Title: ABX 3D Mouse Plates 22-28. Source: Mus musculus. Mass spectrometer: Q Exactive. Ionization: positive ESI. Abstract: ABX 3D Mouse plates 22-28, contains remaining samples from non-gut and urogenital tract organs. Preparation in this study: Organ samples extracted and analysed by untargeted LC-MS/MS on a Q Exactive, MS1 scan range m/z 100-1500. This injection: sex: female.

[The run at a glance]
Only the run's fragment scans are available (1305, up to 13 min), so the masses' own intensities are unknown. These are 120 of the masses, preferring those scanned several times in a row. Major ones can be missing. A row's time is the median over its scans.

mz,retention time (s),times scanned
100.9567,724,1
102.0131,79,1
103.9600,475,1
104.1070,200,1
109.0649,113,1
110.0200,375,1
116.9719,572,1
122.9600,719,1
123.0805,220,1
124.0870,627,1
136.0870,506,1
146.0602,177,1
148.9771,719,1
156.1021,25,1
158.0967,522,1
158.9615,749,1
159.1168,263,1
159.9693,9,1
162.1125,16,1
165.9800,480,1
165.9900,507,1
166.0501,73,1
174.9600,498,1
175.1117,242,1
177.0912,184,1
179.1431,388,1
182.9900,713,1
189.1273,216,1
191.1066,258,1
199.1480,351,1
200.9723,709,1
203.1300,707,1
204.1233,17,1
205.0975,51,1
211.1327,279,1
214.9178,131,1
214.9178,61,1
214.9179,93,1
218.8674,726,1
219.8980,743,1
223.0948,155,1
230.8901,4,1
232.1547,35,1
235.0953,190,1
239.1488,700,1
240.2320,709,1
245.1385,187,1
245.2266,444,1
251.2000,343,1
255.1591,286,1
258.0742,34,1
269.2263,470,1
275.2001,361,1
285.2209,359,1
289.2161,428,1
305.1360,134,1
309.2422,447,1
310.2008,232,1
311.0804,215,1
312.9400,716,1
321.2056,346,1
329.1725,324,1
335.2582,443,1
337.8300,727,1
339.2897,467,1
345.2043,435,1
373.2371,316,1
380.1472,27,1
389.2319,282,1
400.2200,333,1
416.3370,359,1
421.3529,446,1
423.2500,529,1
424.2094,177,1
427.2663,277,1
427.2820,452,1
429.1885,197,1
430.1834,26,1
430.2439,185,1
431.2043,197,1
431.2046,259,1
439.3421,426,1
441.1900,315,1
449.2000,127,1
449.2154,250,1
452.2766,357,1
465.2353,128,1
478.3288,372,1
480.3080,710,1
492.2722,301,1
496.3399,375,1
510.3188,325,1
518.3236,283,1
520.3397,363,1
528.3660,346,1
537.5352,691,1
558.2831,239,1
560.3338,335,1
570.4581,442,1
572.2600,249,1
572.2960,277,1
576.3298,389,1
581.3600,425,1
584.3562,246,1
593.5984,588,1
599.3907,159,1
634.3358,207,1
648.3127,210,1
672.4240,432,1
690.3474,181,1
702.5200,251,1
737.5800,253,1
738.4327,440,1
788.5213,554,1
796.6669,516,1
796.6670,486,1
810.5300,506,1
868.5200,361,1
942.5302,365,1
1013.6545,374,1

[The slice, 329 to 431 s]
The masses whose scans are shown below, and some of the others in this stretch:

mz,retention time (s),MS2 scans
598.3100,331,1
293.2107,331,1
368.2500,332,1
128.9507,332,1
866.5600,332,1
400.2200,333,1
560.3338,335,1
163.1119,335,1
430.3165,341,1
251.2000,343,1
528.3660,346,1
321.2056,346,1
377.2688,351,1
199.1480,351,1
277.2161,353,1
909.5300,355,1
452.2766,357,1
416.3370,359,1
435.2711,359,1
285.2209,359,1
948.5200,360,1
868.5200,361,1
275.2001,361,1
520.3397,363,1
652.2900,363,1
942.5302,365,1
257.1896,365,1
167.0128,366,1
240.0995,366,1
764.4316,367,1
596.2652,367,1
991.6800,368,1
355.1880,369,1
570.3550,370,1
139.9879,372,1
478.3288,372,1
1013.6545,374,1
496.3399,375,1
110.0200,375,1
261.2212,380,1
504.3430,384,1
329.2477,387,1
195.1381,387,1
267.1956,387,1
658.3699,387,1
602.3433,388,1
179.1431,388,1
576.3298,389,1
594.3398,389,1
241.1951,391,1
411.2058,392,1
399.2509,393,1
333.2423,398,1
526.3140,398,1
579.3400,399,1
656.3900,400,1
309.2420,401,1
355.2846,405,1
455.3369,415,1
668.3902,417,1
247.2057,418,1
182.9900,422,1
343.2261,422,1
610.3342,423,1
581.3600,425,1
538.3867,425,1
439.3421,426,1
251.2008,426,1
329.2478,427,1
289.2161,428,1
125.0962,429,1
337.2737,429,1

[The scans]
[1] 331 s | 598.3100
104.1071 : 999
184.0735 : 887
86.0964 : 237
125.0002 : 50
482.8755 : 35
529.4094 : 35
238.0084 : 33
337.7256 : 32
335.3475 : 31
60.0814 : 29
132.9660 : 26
Low-mass fragments fit 104.1071 C5H14NO+, 86.0964 C5H12N+. Commonly read as 104.1071 (choline), though other structures fit. Formula candidates: C30H45N3NaO8+ 0.38.

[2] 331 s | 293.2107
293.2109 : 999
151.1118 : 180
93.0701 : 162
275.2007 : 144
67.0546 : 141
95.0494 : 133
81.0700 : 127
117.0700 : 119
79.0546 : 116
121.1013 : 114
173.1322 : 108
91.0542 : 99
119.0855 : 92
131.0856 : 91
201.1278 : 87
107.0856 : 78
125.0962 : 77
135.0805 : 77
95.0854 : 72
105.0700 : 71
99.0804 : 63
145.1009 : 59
Composition C18H29O3+; not identified further. Confidence 0.98. Class: Fatty Acyls. A better scan would help confirm this.
Peak formulas, by exact mass: m/z 67.0546 C5H7+; m/z 79.0546 C6H7+; m/z 81.0700 C6H9+; m/z 91.0542 C7H7+; m/z 93.0701 C7H9+; m/z 95.0494 C6H7O+ (C12H22O2 lost); m/z 95.0854 C7H11+ (C11H18O3 lost); m/z 99.0804 C6H11O+ (C12H18O2 lost); m/z 105.0700 C8H9+ (C10H20O3 lost); m/z 107.0856 C8H11+ (C10H18O3 lost); m/z 117.0700 C9H9+ (C9H20O3 lost); m/z 119.0855 C9H11+ (C9H18O3 lost); m/z 121.1013 C9H13+ (C9H16O3 lost); m/z 125.0962 C8H13O+ (C10H16O2 lost); m/z 131.0856 C10H11+ (C8H18O3 lost); m/z 135.0805 C9H11O+ (C9H18O2 lost); m/z 145.1009 C11H13+ (C7H16O3 lost); m/z 151.1118 C10H15O+ (C8H14O2 lost); m/z 173.1322 C13H17+ (C5H12O3 lost); m/z 275.2007 C18H27O2+ (H2O lost); m/z 293.2109 C18H29O3+ (precursor)

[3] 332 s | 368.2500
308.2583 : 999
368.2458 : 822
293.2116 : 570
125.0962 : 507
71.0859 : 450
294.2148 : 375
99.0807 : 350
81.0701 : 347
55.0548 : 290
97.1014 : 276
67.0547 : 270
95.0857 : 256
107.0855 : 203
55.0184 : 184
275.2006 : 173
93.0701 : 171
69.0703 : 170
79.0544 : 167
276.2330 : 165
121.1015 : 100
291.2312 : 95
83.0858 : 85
Low-mass fragments fit 125.0962 C8H13O+, 121.1015 C9H13+, 107.0855 C8H11+, 99.0807 C6H11O+, 97.1014 C7H13+, 95.0857 C7H11+, 93.0701 C7H9+, 83.0858 C6H11+, 81.0701 C6H9+, 79.0544 C6H7+, 71.0859 C5H11+, 69.0703 C5H9+, 67.0547 C5H7+, 55.0548 C4H7+, 55.0184 C3H3O+.

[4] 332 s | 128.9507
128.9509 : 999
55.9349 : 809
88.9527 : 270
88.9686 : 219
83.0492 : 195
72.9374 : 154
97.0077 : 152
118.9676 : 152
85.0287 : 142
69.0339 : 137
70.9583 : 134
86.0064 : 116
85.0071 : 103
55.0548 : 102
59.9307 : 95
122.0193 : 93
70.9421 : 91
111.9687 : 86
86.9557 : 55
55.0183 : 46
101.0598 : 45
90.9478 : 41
Likely iron adduct ion: FeC2H3NO2+. Confidence 0.97.

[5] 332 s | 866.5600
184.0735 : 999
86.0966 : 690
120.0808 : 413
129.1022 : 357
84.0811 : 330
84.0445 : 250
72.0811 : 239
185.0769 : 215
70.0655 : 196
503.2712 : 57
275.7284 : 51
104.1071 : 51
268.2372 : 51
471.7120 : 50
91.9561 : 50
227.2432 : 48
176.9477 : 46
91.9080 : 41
Low-mass fragments fit 129.1022 C6H13N2O+, 120.0808 C8H10N+, 104.1071 C5H14NO+, 86.0966 C5H12N+, 84.0811 C5H10N+, 84.0445 C4H6NO+, 72.0811 C4H10N+, 70.0655 C4H8N+. Commonly read as 120.0808 (phenylalanine immonium), 84.0811 (lysine or pipecolate immonium), 84.0445 (glutamate or glutamine fragment), though other structures fit.

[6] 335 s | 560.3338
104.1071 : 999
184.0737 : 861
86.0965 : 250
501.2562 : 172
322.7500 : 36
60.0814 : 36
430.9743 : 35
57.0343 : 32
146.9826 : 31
Ion formula probably C28H51NO8P+. Another ion of the same compound would help confirm this. Confidence 0.61.
Peak formulas, by exact mass: m/z 86.0965 C5H12N+; m/z 104.1071 C5H14NO+; m/z 184.0737 C5H15NO4P+

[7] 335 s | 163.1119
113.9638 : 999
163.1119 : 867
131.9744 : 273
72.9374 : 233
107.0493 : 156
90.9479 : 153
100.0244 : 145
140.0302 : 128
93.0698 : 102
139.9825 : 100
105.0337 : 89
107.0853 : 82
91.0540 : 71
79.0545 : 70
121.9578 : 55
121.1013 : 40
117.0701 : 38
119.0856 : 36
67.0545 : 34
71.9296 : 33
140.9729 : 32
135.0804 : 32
Ion formula probably C11H15O+. Some main peaks are unassigned, so the spectrum may be mixed.

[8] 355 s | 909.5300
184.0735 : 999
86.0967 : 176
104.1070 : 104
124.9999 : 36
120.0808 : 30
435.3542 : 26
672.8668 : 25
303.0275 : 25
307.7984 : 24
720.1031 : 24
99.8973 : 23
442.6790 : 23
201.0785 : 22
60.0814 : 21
Low-mass fragments fit 104.1070 C5H14NO+, 86.0967 C5H12N+.

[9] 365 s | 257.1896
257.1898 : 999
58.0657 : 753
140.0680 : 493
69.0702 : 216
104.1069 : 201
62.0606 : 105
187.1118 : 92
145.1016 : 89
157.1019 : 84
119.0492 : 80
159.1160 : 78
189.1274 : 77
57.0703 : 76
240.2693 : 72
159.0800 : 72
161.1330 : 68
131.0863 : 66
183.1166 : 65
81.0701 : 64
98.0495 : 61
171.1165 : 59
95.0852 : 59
Composition C18H25O+; not identified further. A better scan would help confirm this. Some main peaks are unassigned, so the spectrum may be mixed.

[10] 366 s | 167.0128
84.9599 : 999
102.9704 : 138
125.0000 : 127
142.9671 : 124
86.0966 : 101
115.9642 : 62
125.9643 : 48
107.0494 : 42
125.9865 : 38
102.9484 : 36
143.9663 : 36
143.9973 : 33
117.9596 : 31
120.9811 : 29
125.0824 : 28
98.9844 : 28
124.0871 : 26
Reads as inorganic or metal-containing ion. Confidence 0.80.

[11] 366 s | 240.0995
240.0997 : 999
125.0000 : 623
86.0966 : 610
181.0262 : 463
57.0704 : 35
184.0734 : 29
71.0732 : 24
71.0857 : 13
Tentatively C[N+](C)(C)CCOP(=O)(O)OCCC=O or a related isomer (C8H19NO5P, [M]+). Confidence 0.50. Class: Organic phosphoric acids and derivatives.
Peak formulas, by exact mass: m/z 57.0704 C4H9+ (C4H10NO5P lost); m/z 86.0966 C5H12N+ (C3H7O5P lost); m/z 125.0000 C2H6O4P+ (C6H13NO lost); m/z 181.0262 C5H10O5P+ (C3H9N lost); m/z 184.0734 C5H15NO4P+ (C3H4O lost); m/z 240.0997 C8H19NO5P+ (precursor)

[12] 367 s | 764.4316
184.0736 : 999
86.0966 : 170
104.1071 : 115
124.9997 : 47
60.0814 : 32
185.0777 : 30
Low-mass fragments fit 104.1071 C5H14NO+, 86.0966 C5H12N+.

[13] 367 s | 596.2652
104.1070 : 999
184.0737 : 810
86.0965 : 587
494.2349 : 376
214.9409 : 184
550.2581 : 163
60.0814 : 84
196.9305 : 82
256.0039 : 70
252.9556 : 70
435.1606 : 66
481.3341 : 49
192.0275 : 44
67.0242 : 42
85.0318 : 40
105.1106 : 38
Low-mass fragments fit 104.1070 C5H14NO+, 86.0965 C5H12N+, 60.0814 C3H10N+. Commonly read as 104.1070 (choline), though other structures fit.

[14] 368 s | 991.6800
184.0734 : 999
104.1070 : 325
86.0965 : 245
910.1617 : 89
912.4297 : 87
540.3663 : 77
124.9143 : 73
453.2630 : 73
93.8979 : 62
Low-mass fragments fit 104.1070 C5H14NO+, 86.0965 C5H12N+. Commonly read as 104.1070 (choline), though other structures fit.

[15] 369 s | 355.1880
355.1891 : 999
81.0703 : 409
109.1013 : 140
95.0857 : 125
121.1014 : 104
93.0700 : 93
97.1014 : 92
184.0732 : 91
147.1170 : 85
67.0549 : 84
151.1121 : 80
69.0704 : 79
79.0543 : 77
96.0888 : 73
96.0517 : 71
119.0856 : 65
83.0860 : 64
Ion formula probably C20H28NaO4+. Confidence 0.87.
Peak formulas, by exact mass: m/z 67.0549 C5H7+; m/z 69.0704 C5H9+; m/z 79.0543 C6H7+; m/z 81.0703 C6H9+; m/z 83.0860 C6H11+; m/z 93.0700 C7H9+; m/z 95.0857 C7H11+; m/z 97.1014 C7H13+; m/z 109.1013 C8H13+; m/z 119.0856 C9H11+; m/z 121.1014 C9H13+; m/z 147.1170 C11H15+; m/z 151.1121 C10H15O+; m/z 355.1891 C20H28NaO4+ (precursor)

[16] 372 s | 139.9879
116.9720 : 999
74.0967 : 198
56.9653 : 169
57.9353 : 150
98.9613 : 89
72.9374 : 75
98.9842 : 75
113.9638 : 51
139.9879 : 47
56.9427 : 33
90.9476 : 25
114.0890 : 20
Reads as inorganic or metal-containing ion. Confidence 0.80.

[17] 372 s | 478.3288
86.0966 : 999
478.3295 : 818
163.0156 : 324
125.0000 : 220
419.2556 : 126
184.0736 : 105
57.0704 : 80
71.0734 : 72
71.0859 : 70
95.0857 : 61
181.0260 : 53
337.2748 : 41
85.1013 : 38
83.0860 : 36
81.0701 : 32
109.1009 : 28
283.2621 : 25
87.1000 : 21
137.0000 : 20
Probably LPC 16:0, C24H50NO7P, as [M+H-H2O]+. Confidence 0.82.
Peak formulas, by exact mass: m/z 57.0704 C4H9+; m/z 71.0859 C5H11+; m/z 86.0966 C5H12N+; m/z 95.0857 C7H11+; m/z 125.0000 C2H6O4P+; m/z 163.0156 C5H8O4P+; m/z 181.0260 C5H10O5P+; m/z 184.0736 C5H15NO4P+; m/z 337.2748 C21H37O3+; m/z 419.2556 C21H40O6P+ (C3H9N lost); m/z 478.3295 C24H49NO6P+ (precursor)

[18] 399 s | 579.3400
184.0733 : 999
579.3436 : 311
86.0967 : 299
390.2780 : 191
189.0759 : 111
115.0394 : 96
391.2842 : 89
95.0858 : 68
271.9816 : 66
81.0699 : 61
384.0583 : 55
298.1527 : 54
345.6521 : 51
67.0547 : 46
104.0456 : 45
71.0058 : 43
Ion formula probably C27H52N2O9P+. Another ion of the same compound would help confirm this. Confidence 0.54.
Peak formulas, by exact mass: m/z 67.0547 C5H7+; m/z 81.0699 C6H9+; m/z 86.0967 C5H12N+; m/z 95.0858 C7H11+; m/z 115.0394 C5H7O3+; m/z 184.0733 C5H15NO4P+; m/z 189.0759 C8H13O5+; m/z 390.2780 C20H41NO4P+ (C7H11NO5 lost); m/z 579.3436 C27H52N2O9P+ (precursor)

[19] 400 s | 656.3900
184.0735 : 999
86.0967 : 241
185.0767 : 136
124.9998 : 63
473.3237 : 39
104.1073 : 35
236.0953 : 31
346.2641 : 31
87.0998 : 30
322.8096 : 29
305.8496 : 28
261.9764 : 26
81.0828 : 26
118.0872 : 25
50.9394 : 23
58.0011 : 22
Composition C32H60NNaO9P+; not identified further. Confidence 0.96. Class: Glycerophospholipids. Another ion of the same compound would help confirm this.
Peak formulas, by exact mass: m/z 86.0967 C5H12N+

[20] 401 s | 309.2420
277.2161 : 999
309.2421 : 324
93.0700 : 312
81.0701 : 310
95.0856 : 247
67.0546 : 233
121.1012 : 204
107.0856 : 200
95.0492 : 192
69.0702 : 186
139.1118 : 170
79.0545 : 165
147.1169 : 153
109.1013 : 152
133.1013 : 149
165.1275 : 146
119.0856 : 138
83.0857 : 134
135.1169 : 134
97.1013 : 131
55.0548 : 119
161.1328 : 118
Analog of FA 18:3;O; mass difference +14.0157, +CH2. Ion C19H33O3+, neutral C19H32O3. Most simply one more CH2 (methylated form or homolog), position undetermined. The formula is firmer than the structure.
Peak formulas, by exact mass: m/z 55.0548 C4H7+; m/z 67.0546 C5H7+; m/z 69.0702 C5H9+; m/z 79.0545 C6H7+; m/z 81.0701 C6H9+; m/z 83.0857 C6H11+; m/z 93.0700 C7H9+; m/z 95.0492 C6H7O+; m/z 95.0856 C7H11+; m/z 97.1013 C7H13+; m/z 107.0856 C8H11+; m/z 109.1013 C8H13+; m/z 119.0856 C9H11+ (C10H22O3 lost); m/z 121.1012 C9H13+ (C10H20O3 lost); m/z 133.1013 C10H13+ (C9H20O3 lost); m/z 135.1169 C10H15+ (C9H18O3 lost); m/z 139.1118 C9H15O+ (C10H18O2 lost); m/z 147.1169 C11H15+ (C8H18O3 lost); m/z 161.1328 C12H17+ (C7H16O3 lost); m/z 165.1275 C11H17O+ (C8H16O2 lost); m/z 277.2161 C18H29O2+ (CH4O lost); m/z 309.2421 C19H33O3+ (precursor)

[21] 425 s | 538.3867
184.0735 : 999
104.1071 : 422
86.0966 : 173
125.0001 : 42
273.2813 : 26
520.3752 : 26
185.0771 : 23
lysophosphatidylcholine; LPC 19:0; C27H56NO7P; [M+H]+. The spectrum gives chain length, not branching or attachment site.
Peak formulas, by exact mass: m/z 86.0966 C5H12N+; m/z 104.1071 C5H14NO+; m/z 125.0001 C2H6O4P+; m/z 184.0735 C5H15NO4P+

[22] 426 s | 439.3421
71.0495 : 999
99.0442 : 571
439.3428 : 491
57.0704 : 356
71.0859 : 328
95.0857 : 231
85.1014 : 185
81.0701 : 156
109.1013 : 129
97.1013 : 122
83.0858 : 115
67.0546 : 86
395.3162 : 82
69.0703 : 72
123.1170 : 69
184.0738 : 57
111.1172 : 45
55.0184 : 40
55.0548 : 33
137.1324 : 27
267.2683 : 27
Composition C26H47O5+; not identified further. Confidence 0.97.
Peak formulas, by exact mass: m/z 55.0184 C3H3O+; m/z 57.0704 C4H9+; m/z 67.0546 C5H7+; m/z 69.0703 C5H9+; m/z 71.0495 C4H7O+; m/z 71.0859 C5H11+; m/z 81.0701 C6H9+; m/z 83.0858 C6H11+; m/z 85.1014 C6H13+; m/z 95.0857 C7H11+; m/z 97.1013 C7H13+; m/z 99.0442 C5H7O2+; m/z 109.1013 C8H13+; m/z 111.1172 C8H15+; m/z 123.1170 C9H15+; m/z 395.3162 C24H43O4+ (C2H4O lost); m/z 439.3428 C26H47O5+ (precursor)

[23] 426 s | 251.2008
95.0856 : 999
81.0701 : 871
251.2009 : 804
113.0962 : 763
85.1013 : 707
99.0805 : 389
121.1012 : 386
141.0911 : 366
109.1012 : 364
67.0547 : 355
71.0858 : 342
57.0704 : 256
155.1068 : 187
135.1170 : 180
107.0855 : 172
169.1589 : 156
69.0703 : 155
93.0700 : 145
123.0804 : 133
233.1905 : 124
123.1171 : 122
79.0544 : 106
Composition C16H27O2+; not identified further. Confidence 1.00.
Peak formulas, by exact mass: m/z 57.0704 C4H9+ (C12H18O2 lost); m/z 67.0547 C5H7+ (C11H20O2 lost); m/z 69.0703 C5H9+ (C11H18O2 lost); m/z 71.0858 C5H11+ (C11H16O2 lost); m/z 79.0544 C6H7+ (C10H20O2 lost); m/z 81.0701 C6H9+ (C10H18O2 lost); m/z 85.1013 C6H13+ (C10H14O2 lost); m/z 93.0700 C7H9+ (C9H18O2 lost); m/z 95.0856 C7H11+ (C9H16O2 lost); m/z 99.0805 C6H11O+ (C10H16O lost); m/z 107.0855 C8H11+ (C8H16O2 lost); m/z 109.1012 C8H13+ (C8H14O2 lost); m/z 113.0962 C7H13O+ (C9H14O lost); m/z 121.1012 C9H13+ (C7H14O2 lost); m/z 123.0804 C8H11O+ (C8H16O lost); m/z 123.1171 C9H15+ (C7H12O2 lost); m/z 135.1170 C10H15+ (C6H12O2 lost); m/z 141.0911 C8H13O2+ (C8H14 lost); m/z 155.1068 C9H15O2+ (C7H12 lost); m/z 169.1589 C11H21O+ (C5H6O lost); m/z 233.1905 C16H25O+ (H2O lost); m/z 251.2009 C16H27O2+ (precursor)

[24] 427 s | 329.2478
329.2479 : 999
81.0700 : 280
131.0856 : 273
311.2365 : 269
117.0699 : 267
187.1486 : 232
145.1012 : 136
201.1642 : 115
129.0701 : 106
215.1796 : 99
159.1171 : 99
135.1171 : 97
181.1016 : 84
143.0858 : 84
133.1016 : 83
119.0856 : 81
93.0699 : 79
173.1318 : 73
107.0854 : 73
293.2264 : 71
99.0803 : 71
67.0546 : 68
Composition C22H33O2+; not identified further. Confidence 1.00.
Peak formulas, by exact mass: m/z 67.0546 C5H7+; m/z 81.0700 C6H9+; m/z 93.0699 C7H9+; m/z 99.0803 C6H11O+; m/z 107.0854 C8H11+; m/z 117.0699 C9H9+; m/z 119.0856 C9H11+; m/z 129.0701 C10H9+; m/z 131.0856 C10H11+ (C12H22O2 lost); m/z 133.1016 C10H13+ (C12H20O2 lost); m/z 135.1171 C10H15+ (C12H18O2 lost); m/z 143.0858 C11H11+ (C11H22O2 lost); m/z 145.1012 C11H13+ (C11H20O2 lost); m/z 159.1171 C12H15+ (C10H18O2 lost); m/z 173.1318 C13H17+ (C9H16O2 lost); m/z 187.1486 C14H19+ (C8H14O2 lost); m/z 201.1642 C15H21+ (C7H12O2 lost); m/z 215.1796 C16H23+ (C6H10O2 lost); m/z 293.2264 C22H29+ (2 H2O lost); m/z 311.2365 C22H31O+ (H2O lost); m/z 329.2479 C22H33O2+ (precursor)

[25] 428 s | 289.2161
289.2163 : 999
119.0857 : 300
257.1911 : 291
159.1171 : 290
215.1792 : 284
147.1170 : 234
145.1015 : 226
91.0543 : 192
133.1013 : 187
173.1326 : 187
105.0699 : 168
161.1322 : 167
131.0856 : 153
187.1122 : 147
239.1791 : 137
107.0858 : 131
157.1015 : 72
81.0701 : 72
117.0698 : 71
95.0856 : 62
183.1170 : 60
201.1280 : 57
Composition C19H29O2+; not identified further. Confidence 1.00.
Peak formulas, by exact mass: m/z 81.0701 C6H9+; m/z 91.0543 C7H7+ (C12H22O2 lost); m/z 95.0856 C7H11+ (C12H18O2 lost); m/z 105.0699 C8H9+ (C11H20O2 lost); m/z 107.0858 C8H11+ (C11H18O2 lost); m/z 117.0698 C9H9+ (C10H20O2 lost); m/z 119.0857 C9H11+ (C10H18O2 lost); m/z 131.0856 C10H11+ (C9H18O2 lost); m/z 133.1013 C10H13+ (C9H16O2 lost); m/z 145.1015 C11H13+ (C8H16O2 lost); m/z 147.1170 C11H15+ (C8H14O2 lost); m/z 157.1015 C12H13+ (C7H16O2 lost); m/z 159.1171 C12H15+ (C7H14O2 lost); m/z 161.1322 C12H17+ (C7H12O2 lost); m/z 173.1326 C13H17+ (C6H12O2 lost); m/z 187.1122 C13H15O+ (C6H14O lost); m/z 201.1280 C14H17O+ (C5H12O lost); m/z 215.1792 C16H23+ (C3H6O2 lost); m/z 239.1791 C18H23+; m/z 257.1911 C18H25O+ (CH4O lost); m/z 289.2163 C19H29O2+ (precursor)

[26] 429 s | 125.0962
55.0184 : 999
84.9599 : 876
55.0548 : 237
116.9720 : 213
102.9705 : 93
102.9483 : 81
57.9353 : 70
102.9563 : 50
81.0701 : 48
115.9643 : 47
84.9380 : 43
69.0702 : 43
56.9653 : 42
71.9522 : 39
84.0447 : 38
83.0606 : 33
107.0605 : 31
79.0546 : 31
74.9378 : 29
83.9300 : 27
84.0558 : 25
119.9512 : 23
Composition C8H13O+; not identified further. Confidence 0.99.
Peak formulas, by exact mass: m/z 55.0184 C3H3O+ (C5H10 lost); m/z 55.0548 C4H7+ (C4H6O lost); m/z 69.0702 C5H9+ (C3H4O lost); m/z 81.0701 C6H9+ (C2H4O lost)

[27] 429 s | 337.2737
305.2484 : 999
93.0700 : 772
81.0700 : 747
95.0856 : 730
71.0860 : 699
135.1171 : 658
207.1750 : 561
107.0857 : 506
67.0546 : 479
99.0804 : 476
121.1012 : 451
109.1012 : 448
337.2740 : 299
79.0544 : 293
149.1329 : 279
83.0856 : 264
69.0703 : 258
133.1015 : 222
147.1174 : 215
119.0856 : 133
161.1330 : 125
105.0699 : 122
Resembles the [M+H-H2O]+ spectrum of FA 18:1;O methyl ester (m/z 295.2632); the precursor differs by +C2H2O. That gives C21H37O3+. The scaffold is a hypothesis.
Peak formulas, by exact mass: m/z 67.0546 C5H7+; m/z 69.0703 C5H9+; m/z 71.0860 C5H11+; m/z 79.0544 C6H7+; m/z 81.0700 C6H9+; m/z 83.0856 C6H11+; m/z 93.0700 C7H9+; m/z 95.0856 C7H11+; m/z 99.0804 C6H11O+; m/z 105.0699 C8H9+; m/z 107.0857 C8H11+; m/z 109.1012 C8H13+; m/z 119.0856 C9H11+; m/z 121.1012 C9H13+; m/z 133.1015 C10H13+; m/z 135.1171 C10H15+; m/z 147.1174 C11H15+ (C10H22O3 lost); m/z 149.1329 C11H17+ (C10H20O3 lost); m/z 161.1330 C12H17+ (C9H20O3 lost); m/z 207.1750 C14H23O+ (C7H14O2 lost); m/z 305.2484 C20H33O2+ (CH4O lost); m/z 337.2740 C21H37O3+ (precursor)

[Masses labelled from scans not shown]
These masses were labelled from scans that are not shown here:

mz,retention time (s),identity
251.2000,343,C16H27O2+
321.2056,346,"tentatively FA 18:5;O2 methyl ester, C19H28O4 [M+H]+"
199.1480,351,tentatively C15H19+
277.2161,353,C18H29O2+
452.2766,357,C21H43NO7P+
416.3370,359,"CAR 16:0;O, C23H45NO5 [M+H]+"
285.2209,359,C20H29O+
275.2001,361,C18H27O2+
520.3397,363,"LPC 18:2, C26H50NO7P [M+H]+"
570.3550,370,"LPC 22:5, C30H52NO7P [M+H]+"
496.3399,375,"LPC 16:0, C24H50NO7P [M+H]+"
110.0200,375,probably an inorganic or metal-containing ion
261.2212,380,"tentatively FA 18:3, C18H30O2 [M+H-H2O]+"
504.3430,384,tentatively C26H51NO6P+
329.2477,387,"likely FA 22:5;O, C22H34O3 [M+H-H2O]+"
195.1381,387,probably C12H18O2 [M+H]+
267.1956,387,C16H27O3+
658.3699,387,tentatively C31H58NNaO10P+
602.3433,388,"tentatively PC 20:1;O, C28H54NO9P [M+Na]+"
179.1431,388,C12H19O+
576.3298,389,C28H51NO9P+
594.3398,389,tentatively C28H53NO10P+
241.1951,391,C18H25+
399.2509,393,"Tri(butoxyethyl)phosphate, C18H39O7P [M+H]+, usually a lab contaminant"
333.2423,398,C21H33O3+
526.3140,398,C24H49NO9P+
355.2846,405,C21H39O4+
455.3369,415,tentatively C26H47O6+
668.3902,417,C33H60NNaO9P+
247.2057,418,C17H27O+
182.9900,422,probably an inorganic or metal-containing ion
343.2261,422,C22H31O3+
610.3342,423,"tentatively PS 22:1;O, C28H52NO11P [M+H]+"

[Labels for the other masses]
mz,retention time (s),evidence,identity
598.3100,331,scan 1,not assigned
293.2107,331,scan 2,probably C18H29O3+
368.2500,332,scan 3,not assigned
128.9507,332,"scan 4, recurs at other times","probably an iron adduct ion (perhaps background, or a peak's tail)"
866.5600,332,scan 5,not assigned
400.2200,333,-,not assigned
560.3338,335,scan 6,tentatively C28H51NO8P+
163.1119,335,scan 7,tentatively C11H15O+ (the spectrum may be mixed)
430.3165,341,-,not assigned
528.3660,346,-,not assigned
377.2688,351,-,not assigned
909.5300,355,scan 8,not assigned
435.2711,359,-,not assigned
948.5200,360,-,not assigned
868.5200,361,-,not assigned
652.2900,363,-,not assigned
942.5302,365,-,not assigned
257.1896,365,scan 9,probably C18H25O+ (the spectrum may be mixed)
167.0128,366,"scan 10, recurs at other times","probably an inorganic or metal-containing ion (perhaps background, or a peak's tail)"
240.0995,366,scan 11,"tentatively C[N+](C)(C)CCOP(=O)(O)OCCC=O or an isomer, C8H19NO5P [M]+"
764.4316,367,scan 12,not assigned
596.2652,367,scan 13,not assigned
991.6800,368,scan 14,not assigned
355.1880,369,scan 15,tentatively C20H28NaO4+
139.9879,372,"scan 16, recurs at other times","probably an inorganic or metal-containing ion (perhaps background, or a peak's tail)"
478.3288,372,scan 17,"likely LPC 16:0, C24H50NO7P [M+H-H2O]+"
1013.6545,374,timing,probably [2M+Na]+ of the molecule that gives 496.3399 (LPC 16:0)
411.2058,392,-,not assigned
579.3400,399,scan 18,tentatively C27H52N2O9P+
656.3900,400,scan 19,probably C32H60NNaO9P+
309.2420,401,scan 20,C19H33O3+
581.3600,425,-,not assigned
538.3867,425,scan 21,"LPC 19:0, C27H56NO7P [M+H]+"
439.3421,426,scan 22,C26H47O5+
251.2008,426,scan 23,C16H27O2+
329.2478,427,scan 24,C22H33O2+
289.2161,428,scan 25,C19H29O2+
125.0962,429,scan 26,C8H13O+
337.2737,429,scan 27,C21H37O3+

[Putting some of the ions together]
- At 375 s, 2 masses probably come from one molecule, LPC 16:0 (C24H50NO7P): 496.3399 [M+H]+ and 1013.6545 [2M+Na]+.